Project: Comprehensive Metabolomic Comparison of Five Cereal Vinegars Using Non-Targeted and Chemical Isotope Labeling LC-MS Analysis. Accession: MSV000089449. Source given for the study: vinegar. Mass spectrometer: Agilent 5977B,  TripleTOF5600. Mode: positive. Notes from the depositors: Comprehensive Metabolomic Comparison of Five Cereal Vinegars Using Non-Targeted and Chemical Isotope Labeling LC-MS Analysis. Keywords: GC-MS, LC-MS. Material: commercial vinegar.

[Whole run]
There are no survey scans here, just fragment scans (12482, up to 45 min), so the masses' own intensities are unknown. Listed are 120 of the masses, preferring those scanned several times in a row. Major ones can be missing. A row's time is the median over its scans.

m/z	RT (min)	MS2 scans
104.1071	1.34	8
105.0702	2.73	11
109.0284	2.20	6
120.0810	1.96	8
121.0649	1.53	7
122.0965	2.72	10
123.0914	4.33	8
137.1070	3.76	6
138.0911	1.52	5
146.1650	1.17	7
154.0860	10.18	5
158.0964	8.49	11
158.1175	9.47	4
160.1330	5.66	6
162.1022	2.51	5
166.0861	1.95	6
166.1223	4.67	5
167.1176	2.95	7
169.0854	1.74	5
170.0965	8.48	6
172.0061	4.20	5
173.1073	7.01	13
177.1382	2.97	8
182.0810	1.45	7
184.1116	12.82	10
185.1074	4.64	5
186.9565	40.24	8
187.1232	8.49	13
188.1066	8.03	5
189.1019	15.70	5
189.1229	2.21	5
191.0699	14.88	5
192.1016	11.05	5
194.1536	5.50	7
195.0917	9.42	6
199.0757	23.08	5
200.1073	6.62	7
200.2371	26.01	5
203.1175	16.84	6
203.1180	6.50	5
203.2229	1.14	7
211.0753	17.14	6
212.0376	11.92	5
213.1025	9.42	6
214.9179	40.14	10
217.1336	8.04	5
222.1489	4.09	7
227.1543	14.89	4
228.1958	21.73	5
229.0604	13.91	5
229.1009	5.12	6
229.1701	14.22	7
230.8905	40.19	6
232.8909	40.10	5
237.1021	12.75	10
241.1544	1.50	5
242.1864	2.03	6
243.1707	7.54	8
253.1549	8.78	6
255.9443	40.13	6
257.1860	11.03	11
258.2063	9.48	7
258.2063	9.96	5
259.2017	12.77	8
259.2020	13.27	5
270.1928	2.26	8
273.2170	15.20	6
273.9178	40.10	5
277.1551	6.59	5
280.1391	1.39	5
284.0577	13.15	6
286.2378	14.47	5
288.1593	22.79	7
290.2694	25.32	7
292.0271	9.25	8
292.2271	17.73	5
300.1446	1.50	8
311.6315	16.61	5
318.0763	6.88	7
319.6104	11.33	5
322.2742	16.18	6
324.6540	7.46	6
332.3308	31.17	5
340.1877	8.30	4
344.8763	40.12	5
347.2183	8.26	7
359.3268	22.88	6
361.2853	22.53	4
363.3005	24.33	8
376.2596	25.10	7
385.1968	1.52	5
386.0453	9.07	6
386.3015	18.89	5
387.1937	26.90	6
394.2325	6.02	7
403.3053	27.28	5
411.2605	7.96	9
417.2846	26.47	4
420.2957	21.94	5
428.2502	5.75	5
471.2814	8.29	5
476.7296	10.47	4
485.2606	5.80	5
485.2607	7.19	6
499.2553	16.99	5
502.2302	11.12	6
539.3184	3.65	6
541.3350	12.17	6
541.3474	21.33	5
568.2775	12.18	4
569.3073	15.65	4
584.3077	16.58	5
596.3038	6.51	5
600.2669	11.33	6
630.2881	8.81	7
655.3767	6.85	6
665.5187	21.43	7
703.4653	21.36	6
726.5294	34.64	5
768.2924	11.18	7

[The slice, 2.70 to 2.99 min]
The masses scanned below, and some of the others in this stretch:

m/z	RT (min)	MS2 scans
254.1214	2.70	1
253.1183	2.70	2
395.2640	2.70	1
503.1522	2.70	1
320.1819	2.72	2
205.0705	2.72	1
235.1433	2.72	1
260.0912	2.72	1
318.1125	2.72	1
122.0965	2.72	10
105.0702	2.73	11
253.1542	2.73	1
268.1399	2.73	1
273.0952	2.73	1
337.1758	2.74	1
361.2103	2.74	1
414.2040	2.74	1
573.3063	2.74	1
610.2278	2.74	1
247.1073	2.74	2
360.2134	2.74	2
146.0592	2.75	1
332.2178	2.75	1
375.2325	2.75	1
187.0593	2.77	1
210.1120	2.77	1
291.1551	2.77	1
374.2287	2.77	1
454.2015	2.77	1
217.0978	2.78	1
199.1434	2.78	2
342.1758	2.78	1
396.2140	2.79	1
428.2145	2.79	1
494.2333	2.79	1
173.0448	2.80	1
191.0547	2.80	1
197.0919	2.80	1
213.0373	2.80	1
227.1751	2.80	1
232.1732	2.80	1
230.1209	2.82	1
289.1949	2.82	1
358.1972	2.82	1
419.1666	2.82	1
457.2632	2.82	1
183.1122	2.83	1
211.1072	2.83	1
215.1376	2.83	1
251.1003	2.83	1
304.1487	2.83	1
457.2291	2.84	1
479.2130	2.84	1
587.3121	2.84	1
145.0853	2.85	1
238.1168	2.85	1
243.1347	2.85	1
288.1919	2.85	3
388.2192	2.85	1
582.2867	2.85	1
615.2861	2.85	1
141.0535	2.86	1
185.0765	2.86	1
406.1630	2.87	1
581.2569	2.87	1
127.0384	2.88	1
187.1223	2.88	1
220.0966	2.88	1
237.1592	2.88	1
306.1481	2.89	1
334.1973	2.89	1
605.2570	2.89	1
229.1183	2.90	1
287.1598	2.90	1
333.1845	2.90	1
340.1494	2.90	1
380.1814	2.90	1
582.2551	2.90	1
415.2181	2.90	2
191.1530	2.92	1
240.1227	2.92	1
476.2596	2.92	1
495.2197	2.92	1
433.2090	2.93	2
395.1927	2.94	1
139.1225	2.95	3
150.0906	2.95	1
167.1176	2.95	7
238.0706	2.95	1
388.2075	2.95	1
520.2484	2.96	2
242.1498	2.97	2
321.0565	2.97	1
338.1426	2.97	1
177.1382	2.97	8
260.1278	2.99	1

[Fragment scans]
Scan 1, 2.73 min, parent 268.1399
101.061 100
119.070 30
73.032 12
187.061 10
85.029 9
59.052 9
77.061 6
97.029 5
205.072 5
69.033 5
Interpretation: C10H22NO7+; most likely C10H18O7 as [M+NH4]+. No structure assigned. Confidence 0.98.
Annotated peaks: 205.072 C8H13O6+; 187.061 C8H11O5+; 119.070 C5H11O3+ (C5H11NO4 lost); 101.061 C5H9O2+ (C5H13NO5 lost); 97.029 C5H5O2+; 85.029 C4H5O2+; 69.033 C4H5O+

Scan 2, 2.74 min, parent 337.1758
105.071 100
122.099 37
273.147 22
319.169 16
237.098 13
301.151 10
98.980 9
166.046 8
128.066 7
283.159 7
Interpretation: Low-mass fragments fit 105.071 C8H9+. No formula scored well. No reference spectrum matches.

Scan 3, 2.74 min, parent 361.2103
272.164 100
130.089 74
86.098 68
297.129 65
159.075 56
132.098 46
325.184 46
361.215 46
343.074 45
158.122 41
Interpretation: Low-mass fragments fit 86.098 C5H12N+. No formula scored well. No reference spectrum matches.

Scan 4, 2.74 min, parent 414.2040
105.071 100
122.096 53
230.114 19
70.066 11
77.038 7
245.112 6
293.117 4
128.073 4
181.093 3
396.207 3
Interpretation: Low-mass fragments fit 105.071 C8H9+, 70.066 C4H8N+. No formula scored well. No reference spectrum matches.

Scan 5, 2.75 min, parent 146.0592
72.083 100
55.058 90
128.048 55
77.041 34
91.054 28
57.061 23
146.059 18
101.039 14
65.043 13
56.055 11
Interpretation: Ion formula C9H8NO+; adduct and structure open. This scan alone may not settle the call. Some main peaks are unassigned, so the spectrum may be mixed.

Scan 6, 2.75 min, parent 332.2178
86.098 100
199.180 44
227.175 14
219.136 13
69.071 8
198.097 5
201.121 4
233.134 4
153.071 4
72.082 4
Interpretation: Ion formula C15H30N3O5+; adduct and structure open. This scan alone may not settle the call. Some main peaks are unassigned, so the spectrum may be mixed.

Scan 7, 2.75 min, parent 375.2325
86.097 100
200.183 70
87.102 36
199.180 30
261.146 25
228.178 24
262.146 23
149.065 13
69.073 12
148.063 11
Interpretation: C17H32N3O6+; most likely C17H31N3O6 as [M+H]+. No structure assigned. The selected precursor is its M+1 isotope peak. Confidence 0.87.

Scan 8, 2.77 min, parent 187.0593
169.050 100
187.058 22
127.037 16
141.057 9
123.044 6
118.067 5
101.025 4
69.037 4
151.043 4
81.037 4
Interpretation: Losses from the precursor: H2O to 169.050. Ranked ion formulas (unconfirmed): C8H11O5+, score 0.94. If right, neutral C8H10O5, [M+H]+. If C8H11O5+: fragment formulas: 169.050 C8H9O4+, 123.044 C7H7O2+. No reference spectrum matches.

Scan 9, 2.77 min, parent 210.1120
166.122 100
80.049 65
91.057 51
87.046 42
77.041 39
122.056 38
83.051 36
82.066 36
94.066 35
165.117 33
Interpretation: C11H16NO3+; most likely C11H15NO3 as [M+H]+. No structure assigned.

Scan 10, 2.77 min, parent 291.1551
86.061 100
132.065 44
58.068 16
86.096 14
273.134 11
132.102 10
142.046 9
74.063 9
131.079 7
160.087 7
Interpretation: C12H23N2O6+; most likely C12H22N2O6 as [M+H]+. No structure assigned. Confidence 0.95.
Annotated peaks: 132.102 C6H14NO2+ (C6H9NO4 lost); 132.065 C5H10NO3+ (C7H13NO3 lost); 86.096 C5H12N+; 86.061 C4H8NO+

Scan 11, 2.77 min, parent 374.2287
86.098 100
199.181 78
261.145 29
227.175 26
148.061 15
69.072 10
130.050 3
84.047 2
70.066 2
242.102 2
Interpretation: [M+H]+ of C17H31N3O6; a weak lead is Ile-Ile-Glu, CCC(C)C(N)C(=O)NC(C(=O)NC(CCC(=O)O)C(=O)O)C(C)CC or something close to it. Confidence 0.51.
Annotated peaks: 261.145 C11H21N2O5+ (C6H11NO lost); 227.175 C12H23N2O2+ (C5H9NO4 lost); 199.181 C11H23N2O+ (C6H9NO5 lost); 148.061 C5H10NO4+; 86.098 C5H12N+
Candidates for C17H31N3O6 [M+H]+, with the chance of each: Ile-Ile-Glu, CCC(C)C(N)C(=O)NC(C(=O)NC(CCC(=O)O)C(=O)O)C(C)CC: 0.11; Leu-Leu-Glu, CC(C)CC(N)C(=O)NC(CC(C)C)C(=O)NC(CCC(=O)O)C(=O)O: 0.10; Ile-Leu-Glu, CCC(C)C(N)C(=O)NC(CC(C)C)C(=O)NC(CCC(=O)O)C(=O)O: 0.07; Leu-Ile-Glu, CCC(C)C(NC(=O)C(N)CC(C)C)C(=O)NC(CCC(=O)O)C(=O)O: 0.05; none of these: 0.67

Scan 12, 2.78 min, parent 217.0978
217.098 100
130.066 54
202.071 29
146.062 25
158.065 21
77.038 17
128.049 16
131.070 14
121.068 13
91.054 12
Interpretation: C12H13N2O2+; most likely C12H12N2O2 as [M+H]+. No structure assigned.

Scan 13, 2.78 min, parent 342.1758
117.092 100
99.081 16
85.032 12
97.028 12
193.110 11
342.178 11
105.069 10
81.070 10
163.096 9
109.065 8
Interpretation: C13H28NO9+; most likely C13H24O9 as [M+NH4]+. No structure assigned. Confidence 0.95.
Annotated peaks: 342.178 C13H28NO9+ (precursor); 193.110 C11H15NO2+•; 117.092 C6H13O2+; 109.065 C7H9O+; 105.069 C8H9+; 99.081 C6H11O+; 97.028 C5H5O2+; 81.070 C6H9+

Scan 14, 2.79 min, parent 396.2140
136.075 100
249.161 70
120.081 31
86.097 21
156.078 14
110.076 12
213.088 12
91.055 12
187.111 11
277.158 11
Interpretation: [M+H]+ of C19H29N3O6; a weak lead is Leu-Tyr-Thr, CC(C)CC(N)C(=O)NC(Cc1ccc(O)cc1)C(=O)NC(C(=O)O)C(C)O or something close to it. Confidence 0.51.
Annotated peaks: 277.158 C18H19N3+•; 249.161 C14H21N2O2+ (C5H9NO4 lost); 213.088 C9H13N2O4+ (C10H17NO2 lost); 187.111 C11H13N3+•; 156.078 C6H10N3O2+; 136.075 C8H10NO+; 120.081 C8H10N+; 91.055 C7H7+; 86.097 C5H12N+

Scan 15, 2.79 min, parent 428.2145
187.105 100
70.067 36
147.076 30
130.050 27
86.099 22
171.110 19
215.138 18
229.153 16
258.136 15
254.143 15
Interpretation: Low-mass fragments fit 147.076 C5H11N2O3+, 130.050 C5H8NO3+. No formula scored well. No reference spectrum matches.

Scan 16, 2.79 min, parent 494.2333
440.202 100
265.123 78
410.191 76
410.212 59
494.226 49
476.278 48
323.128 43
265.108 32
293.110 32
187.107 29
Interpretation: Losses from the precursor: 3 H2O to 440.202. No formula scored well. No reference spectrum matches.

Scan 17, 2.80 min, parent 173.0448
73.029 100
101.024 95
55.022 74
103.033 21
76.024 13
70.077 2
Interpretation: C7H9O5+; most likely C7H8O5 as [M+H]+. No structure assigned. Confidence 0.84.
Annotated peaks: 101.024 C4H5O3+ (C3H4O2 lost); 73.029 C3H5O2+ (C4H4O3 lost)

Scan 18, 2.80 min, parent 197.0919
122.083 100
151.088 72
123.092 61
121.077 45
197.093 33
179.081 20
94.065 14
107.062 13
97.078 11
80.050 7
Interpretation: C9H13N2O3+; most likely C9H12N2O3 as [M+H]+. No structure assigned. Confidence 0.91.
Annotated peaks: 197.093 C9H13N2O3+ (precursor); 151.088 C8H11N2O+ (CH2O2 lost); 123.092 C7H11N2+ (C2H2O3 lost); 122.083 C7H10N2+•; 121.077 C7H9N2+ (C2H4O3 lost); 94.065 C6H8N+ (C3H5NO3 lost); 80.050 C5H6N+ (C4H7NO3 lost)
Candidates for C9H12N2O3 [M+H]+, with the chance of each: Cc1ncc(CC(O)C(=O)O)c(C)n1 (in silico): 0.11; none of these: 0.89

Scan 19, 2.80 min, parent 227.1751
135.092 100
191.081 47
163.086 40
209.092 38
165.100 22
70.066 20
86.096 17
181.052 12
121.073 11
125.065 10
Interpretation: Ion formula probably C12H23N2O2+. Some main peaks are unassigned, so the spectrum may be mixed.

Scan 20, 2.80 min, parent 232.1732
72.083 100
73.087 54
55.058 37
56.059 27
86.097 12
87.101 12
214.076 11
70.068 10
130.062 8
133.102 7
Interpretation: Ion formula C11H23N2O3+; adduct and structure open. The selected precursor is its M+1 isotope peak.

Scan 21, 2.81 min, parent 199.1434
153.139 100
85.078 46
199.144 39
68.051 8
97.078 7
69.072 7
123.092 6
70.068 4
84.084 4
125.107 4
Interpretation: Losses from the precursor: CH2O2 to 153.139. Low-mass fragments fit 153.139 C9H17N2+, 123.092 C7H11N2+. No formula scored well. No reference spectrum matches.

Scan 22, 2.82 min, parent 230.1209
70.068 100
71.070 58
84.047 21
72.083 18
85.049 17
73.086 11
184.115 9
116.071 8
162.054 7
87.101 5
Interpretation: Ion formula C10H17N2O4+; adduct and structure open. The selected precursor is its M+1 isotope peak.

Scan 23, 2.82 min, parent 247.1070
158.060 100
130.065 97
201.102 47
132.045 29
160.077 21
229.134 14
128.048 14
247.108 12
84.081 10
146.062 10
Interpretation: Ion formula C13H15N2O3+; adduct and structure open. Confidence 1.00.
Annotated peaks: 247.108 C13H15N2O3+ (precursor); 201.102 C12H13N2O+ (CH2O2 lost); 160.077 C10H10NO+ (C3H5NO2 lost); 158.060 C10H8NO+ (C3H7NO2 lost); 146.062 C9H8NO+ (C4H7NO2 lost); 132.045 C8H6NO+ (C5H9NO2 lost); 130.065 C9H8N+ (C4H7NO3 lost); 84.081 C5H10N+ (C8H5NO3 lost)

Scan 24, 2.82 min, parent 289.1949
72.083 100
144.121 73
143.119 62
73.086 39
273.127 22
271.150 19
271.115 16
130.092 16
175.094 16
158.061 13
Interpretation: Ion formula probably C13H26N3O4+. The selected precursor is its M+1 isotope peak.

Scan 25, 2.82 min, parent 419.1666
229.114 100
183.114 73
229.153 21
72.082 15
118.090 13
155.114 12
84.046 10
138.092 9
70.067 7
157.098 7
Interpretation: Low-mass fragments fit 138.092 C8H12NO+, 84.046 C4H6NO+, 72.082 C4H10N+. No formula scored well. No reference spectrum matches.

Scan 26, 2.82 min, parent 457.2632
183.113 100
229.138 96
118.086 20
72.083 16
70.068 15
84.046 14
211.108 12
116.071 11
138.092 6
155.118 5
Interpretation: Ion formula probably C21H37N4O7+. This scan alone may not settle the call. Confidence 0.84.
Annotated peaks: 211.108 C10H15N2O3+; 183.113 C9H15N2O2+; 155.118 C8H15N2O+; 138.092 C8H12NO+; 118.086 C5H12NO2+; 116.071 C5H10NO2+

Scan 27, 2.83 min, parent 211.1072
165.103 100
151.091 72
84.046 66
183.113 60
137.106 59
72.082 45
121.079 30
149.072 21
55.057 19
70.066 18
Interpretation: Ion formula probably C10H15N2O3+.

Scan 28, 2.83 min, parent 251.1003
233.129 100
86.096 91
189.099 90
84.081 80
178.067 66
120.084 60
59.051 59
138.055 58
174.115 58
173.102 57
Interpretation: Ion formula C10H16N2NaO4+; adduct and structure open. This ion alone may not settle the call.

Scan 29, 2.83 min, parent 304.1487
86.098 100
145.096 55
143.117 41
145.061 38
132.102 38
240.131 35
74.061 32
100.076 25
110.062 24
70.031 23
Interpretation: Ion formula probably C12H22N3O6+. This scan alone may not settle the call.

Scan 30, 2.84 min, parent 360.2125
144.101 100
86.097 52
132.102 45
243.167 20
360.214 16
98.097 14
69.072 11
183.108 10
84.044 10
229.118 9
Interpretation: C16H30N3O6+; most likely C16H29N3O6 as [M+H]+. No structure assigned. This scan alone may not settle the call. Confidence 0.89.
Annotated peaks: 360.214 C16H30N3O6+ (precursor); 229.118 C10H17N2O4+ (C6H13NO2 lost); 144.101 C7H14NO2+; 132.102 C6H14NO2+; 98.097 C6H12N+; 86.097 C5H12N+; 84.044 C4H6NO+
Candidates for C16H29N3O6 [M+H]+, with the chance of each: Ile-Ile-Asp, CCC(C)C(N)C(=O)NC(C(=O)NC(CC(=O)O)C(=O)O)C(C)CC: 0.09; Ile-Leu-Asp, CCC(C)C(N)C(=O)NC(CC(C)C)C(=O)NC(CC(=O)O)C(=O)O: 0.07; Leu-Ile-Asp, CCC(C)C(NC(=O)C(N)CC(C)C)C(=O)NC(CC(=O)O)C(=O)O: 0.07; Leu-Leu-Asp, CC(C)CC(N)C(=O)NC(CC(C)C)C(=O)NC(CC(=O)O)C(=O)O: 0.05; none of these: 0.72

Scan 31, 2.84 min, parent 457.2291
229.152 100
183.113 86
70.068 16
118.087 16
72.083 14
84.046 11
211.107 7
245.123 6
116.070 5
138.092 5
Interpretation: C20H33N4O8+; most likely C20H32N4O8 as [M+H]+. No structure assigned. Some main peaks are unassigned, so the spectrum may be mixed.

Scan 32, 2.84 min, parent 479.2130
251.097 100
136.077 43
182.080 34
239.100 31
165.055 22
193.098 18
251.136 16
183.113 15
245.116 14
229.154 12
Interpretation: Comes out with scan 31, and together they fit one molecule, C20H32N4O8, as [M+H]+ there and [M+Na]+ here. So this ion is probably C20H32N4NaO8+.
Annotated peaks: 251.097 C5H16N4NaO6+; 193.098 C10H13N2O2+; 183.113 C9H15N2O2+; 165.055 C9H9O3+; 136.077 C8H10NO+

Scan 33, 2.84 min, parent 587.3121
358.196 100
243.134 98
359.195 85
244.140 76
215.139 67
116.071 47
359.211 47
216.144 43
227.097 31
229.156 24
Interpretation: Low-mass fragments fit 116.071 C5H10NO2+. No formula scored well. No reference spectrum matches.

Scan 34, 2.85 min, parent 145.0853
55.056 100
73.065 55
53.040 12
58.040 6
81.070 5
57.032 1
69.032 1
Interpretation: Ion formula probably C7H13O3+. The call may need more than this one scan. Some main peaks are unassigned, so the spectrum may be mixed.

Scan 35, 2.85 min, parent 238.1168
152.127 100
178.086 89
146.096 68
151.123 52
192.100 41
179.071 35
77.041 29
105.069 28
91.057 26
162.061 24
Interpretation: No formula scored well. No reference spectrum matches.

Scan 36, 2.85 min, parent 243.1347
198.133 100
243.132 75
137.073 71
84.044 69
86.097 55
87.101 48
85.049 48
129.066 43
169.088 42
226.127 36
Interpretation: Low-mass fragments fit 129.066 C5H9N2O2+, 86.097 C5H12N+. No formula scored well. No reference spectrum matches.

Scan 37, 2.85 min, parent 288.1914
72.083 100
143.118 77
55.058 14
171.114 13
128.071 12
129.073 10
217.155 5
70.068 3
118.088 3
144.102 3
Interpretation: Ion formula C13H26N3O4+; adduct and structure open. This scan alone may not settle the call. Some main peaks are unassigned, so the spectrum may be mixed.

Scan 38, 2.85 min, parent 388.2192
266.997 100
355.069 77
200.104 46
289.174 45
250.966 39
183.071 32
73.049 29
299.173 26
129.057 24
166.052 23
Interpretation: No formula scored well. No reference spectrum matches.

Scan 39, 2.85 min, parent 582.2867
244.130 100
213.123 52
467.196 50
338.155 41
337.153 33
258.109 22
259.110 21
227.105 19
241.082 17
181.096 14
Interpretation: No formula scored well. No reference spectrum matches.

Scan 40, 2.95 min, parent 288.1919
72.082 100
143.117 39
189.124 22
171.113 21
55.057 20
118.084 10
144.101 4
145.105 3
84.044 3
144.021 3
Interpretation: [M+H]+ of C13H25N3O4; a weak lead is Val-Ala-Val, CC(NC(=O)C(N)C(C)C)C(=O)NC(C(=O)O)C(C)C or something close to it. Confidence 0.51.
Annotated peaks: 189.124 C8H17N2O3+ (C5H9NO lost); 171.113 C8H15N2O2+ (C5H11NO2 lost); 144.101 C7H14NO2+ (C6H12N2O2 lost); 72.082 C4H10N+

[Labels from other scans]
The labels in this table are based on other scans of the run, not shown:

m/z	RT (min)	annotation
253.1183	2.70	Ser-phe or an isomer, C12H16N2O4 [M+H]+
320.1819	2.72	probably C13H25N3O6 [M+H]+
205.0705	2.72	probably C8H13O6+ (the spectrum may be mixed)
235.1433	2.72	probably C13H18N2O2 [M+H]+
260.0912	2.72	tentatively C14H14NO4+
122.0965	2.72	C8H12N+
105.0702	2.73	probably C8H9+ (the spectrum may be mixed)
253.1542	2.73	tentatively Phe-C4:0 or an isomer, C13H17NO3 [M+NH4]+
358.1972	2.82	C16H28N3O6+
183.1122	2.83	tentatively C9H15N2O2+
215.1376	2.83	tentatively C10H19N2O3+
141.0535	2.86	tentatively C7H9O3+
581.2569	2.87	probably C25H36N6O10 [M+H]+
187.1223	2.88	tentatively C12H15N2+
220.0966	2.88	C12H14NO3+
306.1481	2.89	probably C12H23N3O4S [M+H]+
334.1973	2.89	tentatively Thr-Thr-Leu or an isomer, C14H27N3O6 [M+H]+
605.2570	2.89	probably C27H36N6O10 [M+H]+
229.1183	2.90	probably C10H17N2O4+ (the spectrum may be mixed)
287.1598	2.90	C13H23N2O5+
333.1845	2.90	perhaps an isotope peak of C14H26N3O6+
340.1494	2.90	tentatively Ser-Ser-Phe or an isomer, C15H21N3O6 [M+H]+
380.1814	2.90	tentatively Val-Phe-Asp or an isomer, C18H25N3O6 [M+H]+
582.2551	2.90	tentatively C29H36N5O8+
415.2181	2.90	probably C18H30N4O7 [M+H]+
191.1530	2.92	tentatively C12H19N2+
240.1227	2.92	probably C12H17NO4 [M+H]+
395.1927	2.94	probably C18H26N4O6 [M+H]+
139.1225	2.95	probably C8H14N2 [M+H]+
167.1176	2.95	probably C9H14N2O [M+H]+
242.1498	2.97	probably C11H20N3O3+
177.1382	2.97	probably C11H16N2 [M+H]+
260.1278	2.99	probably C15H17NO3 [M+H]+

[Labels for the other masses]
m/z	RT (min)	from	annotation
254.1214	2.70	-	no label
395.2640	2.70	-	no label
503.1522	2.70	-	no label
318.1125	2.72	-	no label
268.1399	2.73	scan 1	probably C10H18O7 [M+NH4]+
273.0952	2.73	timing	probably [M+Na]+ of the molecule that gives 268.1399 (C10H18O7)
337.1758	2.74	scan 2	no label
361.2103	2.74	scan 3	no label
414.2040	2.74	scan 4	no label
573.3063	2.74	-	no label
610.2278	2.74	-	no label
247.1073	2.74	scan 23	C13H15N2O3+
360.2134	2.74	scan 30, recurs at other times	probably C16H29N3O6 [M+H]+ (perhaps background, or a peak's tail)
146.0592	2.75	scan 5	probably C9H8NO+ (the spectrum may be mixed)
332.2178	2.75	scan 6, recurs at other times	probably C15H30N3O5+ (the spectrum may be mixed) (perhaps background, or a peak's tail)
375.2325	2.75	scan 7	perhaps an isotope peak of C17H32N3O6+
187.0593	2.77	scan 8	no label
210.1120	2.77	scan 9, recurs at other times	probably C11H15NO3 [M+H]+ (perhaps background, or a peak's tail)
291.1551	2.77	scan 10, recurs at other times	probably C12H22N2O6 [M+H]+ (perhaps background, or a peak's tail)
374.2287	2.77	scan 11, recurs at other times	tentatively Ile-Ile-Glu or an isomer, C17H31N3O6 [M+H]+ (perhaps background, or a peak's tail)
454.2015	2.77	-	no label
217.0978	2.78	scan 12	probably C12H12N2O2 [M+H]+
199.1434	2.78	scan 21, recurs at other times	no label (perhaps background, or a peak's tail)
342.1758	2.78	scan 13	probably C13H24O9 [M+NH4]+
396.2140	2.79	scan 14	tentatively Leu-Tyr-Thr or an isomer, C19H29N3O6 [M+H]+
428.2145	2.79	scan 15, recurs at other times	no label (perhaps background, or a peak's tail)
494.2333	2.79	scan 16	no label
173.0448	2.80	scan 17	probably C7H8O5 [M+H]+
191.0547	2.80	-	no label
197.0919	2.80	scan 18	probably C9H12N2O3 [M+H]+
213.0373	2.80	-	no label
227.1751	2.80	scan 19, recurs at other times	tentatively C12H23N2O2+ (the spectrum may be mixed) (perhaps background, or a peak's tail)
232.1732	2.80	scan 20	perhaps an isotope peak of C11H23N2O3+
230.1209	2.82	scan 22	perhaps an isotope peak of C10H17N2O4+
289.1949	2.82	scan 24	perhaps an isotope peak of C13H26N3O4+
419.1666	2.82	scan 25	no label
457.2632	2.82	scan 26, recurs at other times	tentatively C21H37N4O7+ (perhaps background, or a peak's tail)
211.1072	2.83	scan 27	tentatively C10H15N2O3+
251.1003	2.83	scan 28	probably C10H16N2NaO4+
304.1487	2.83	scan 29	tentatively C12H22N3O6+
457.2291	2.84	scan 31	probably C20H32N4O8 [M+H]+ (the spectrum may be mixed)
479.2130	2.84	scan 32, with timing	probably [M+Na]+ of the molecule that gives 457.2291 (C20H32N4O8)
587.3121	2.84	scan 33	no label
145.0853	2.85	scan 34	tentatively C7H13O3+ (the spectrum may be mixed)
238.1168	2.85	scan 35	no label
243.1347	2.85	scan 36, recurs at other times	no label (perhaps background, or a peak's tail)
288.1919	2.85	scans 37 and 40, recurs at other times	tentatively Val-Ala-Val or an isomer, C13H25N3O4 [M+H]+ (perhaps background, or a peak's tail)
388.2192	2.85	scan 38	no label
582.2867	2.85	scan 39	no label
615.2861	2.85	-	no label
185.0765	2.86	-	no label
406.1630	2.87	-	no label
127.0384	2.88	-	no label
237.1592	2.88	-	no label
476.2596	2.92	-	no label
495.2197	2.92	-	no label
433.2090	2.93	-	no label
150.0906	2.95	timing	probably [M+H-NH3]+ of the molecule that gives 167.1176 (C9H14N2O)
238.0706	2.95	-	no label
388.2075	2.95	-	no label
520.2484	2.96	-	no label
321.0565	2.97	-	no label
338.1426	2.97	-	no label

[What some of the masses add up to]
- At 2.73 min, 2 masses probably come from one molecule, C10H18O7: 268.1399 [M+NH4]+ and 273.0952 [M+Na]+.
- At 2.84 min, 2 masses probably come from one molecule, C20H32N4O8: 457.2291 [M+H]+ and 479.2130 [M+Na]+.
- At 2.95 min, 2 masses probably come from one molecule, C9H14N2O: 167.1176 [M+H]+ and 150.0906 [M+H-NH3]+.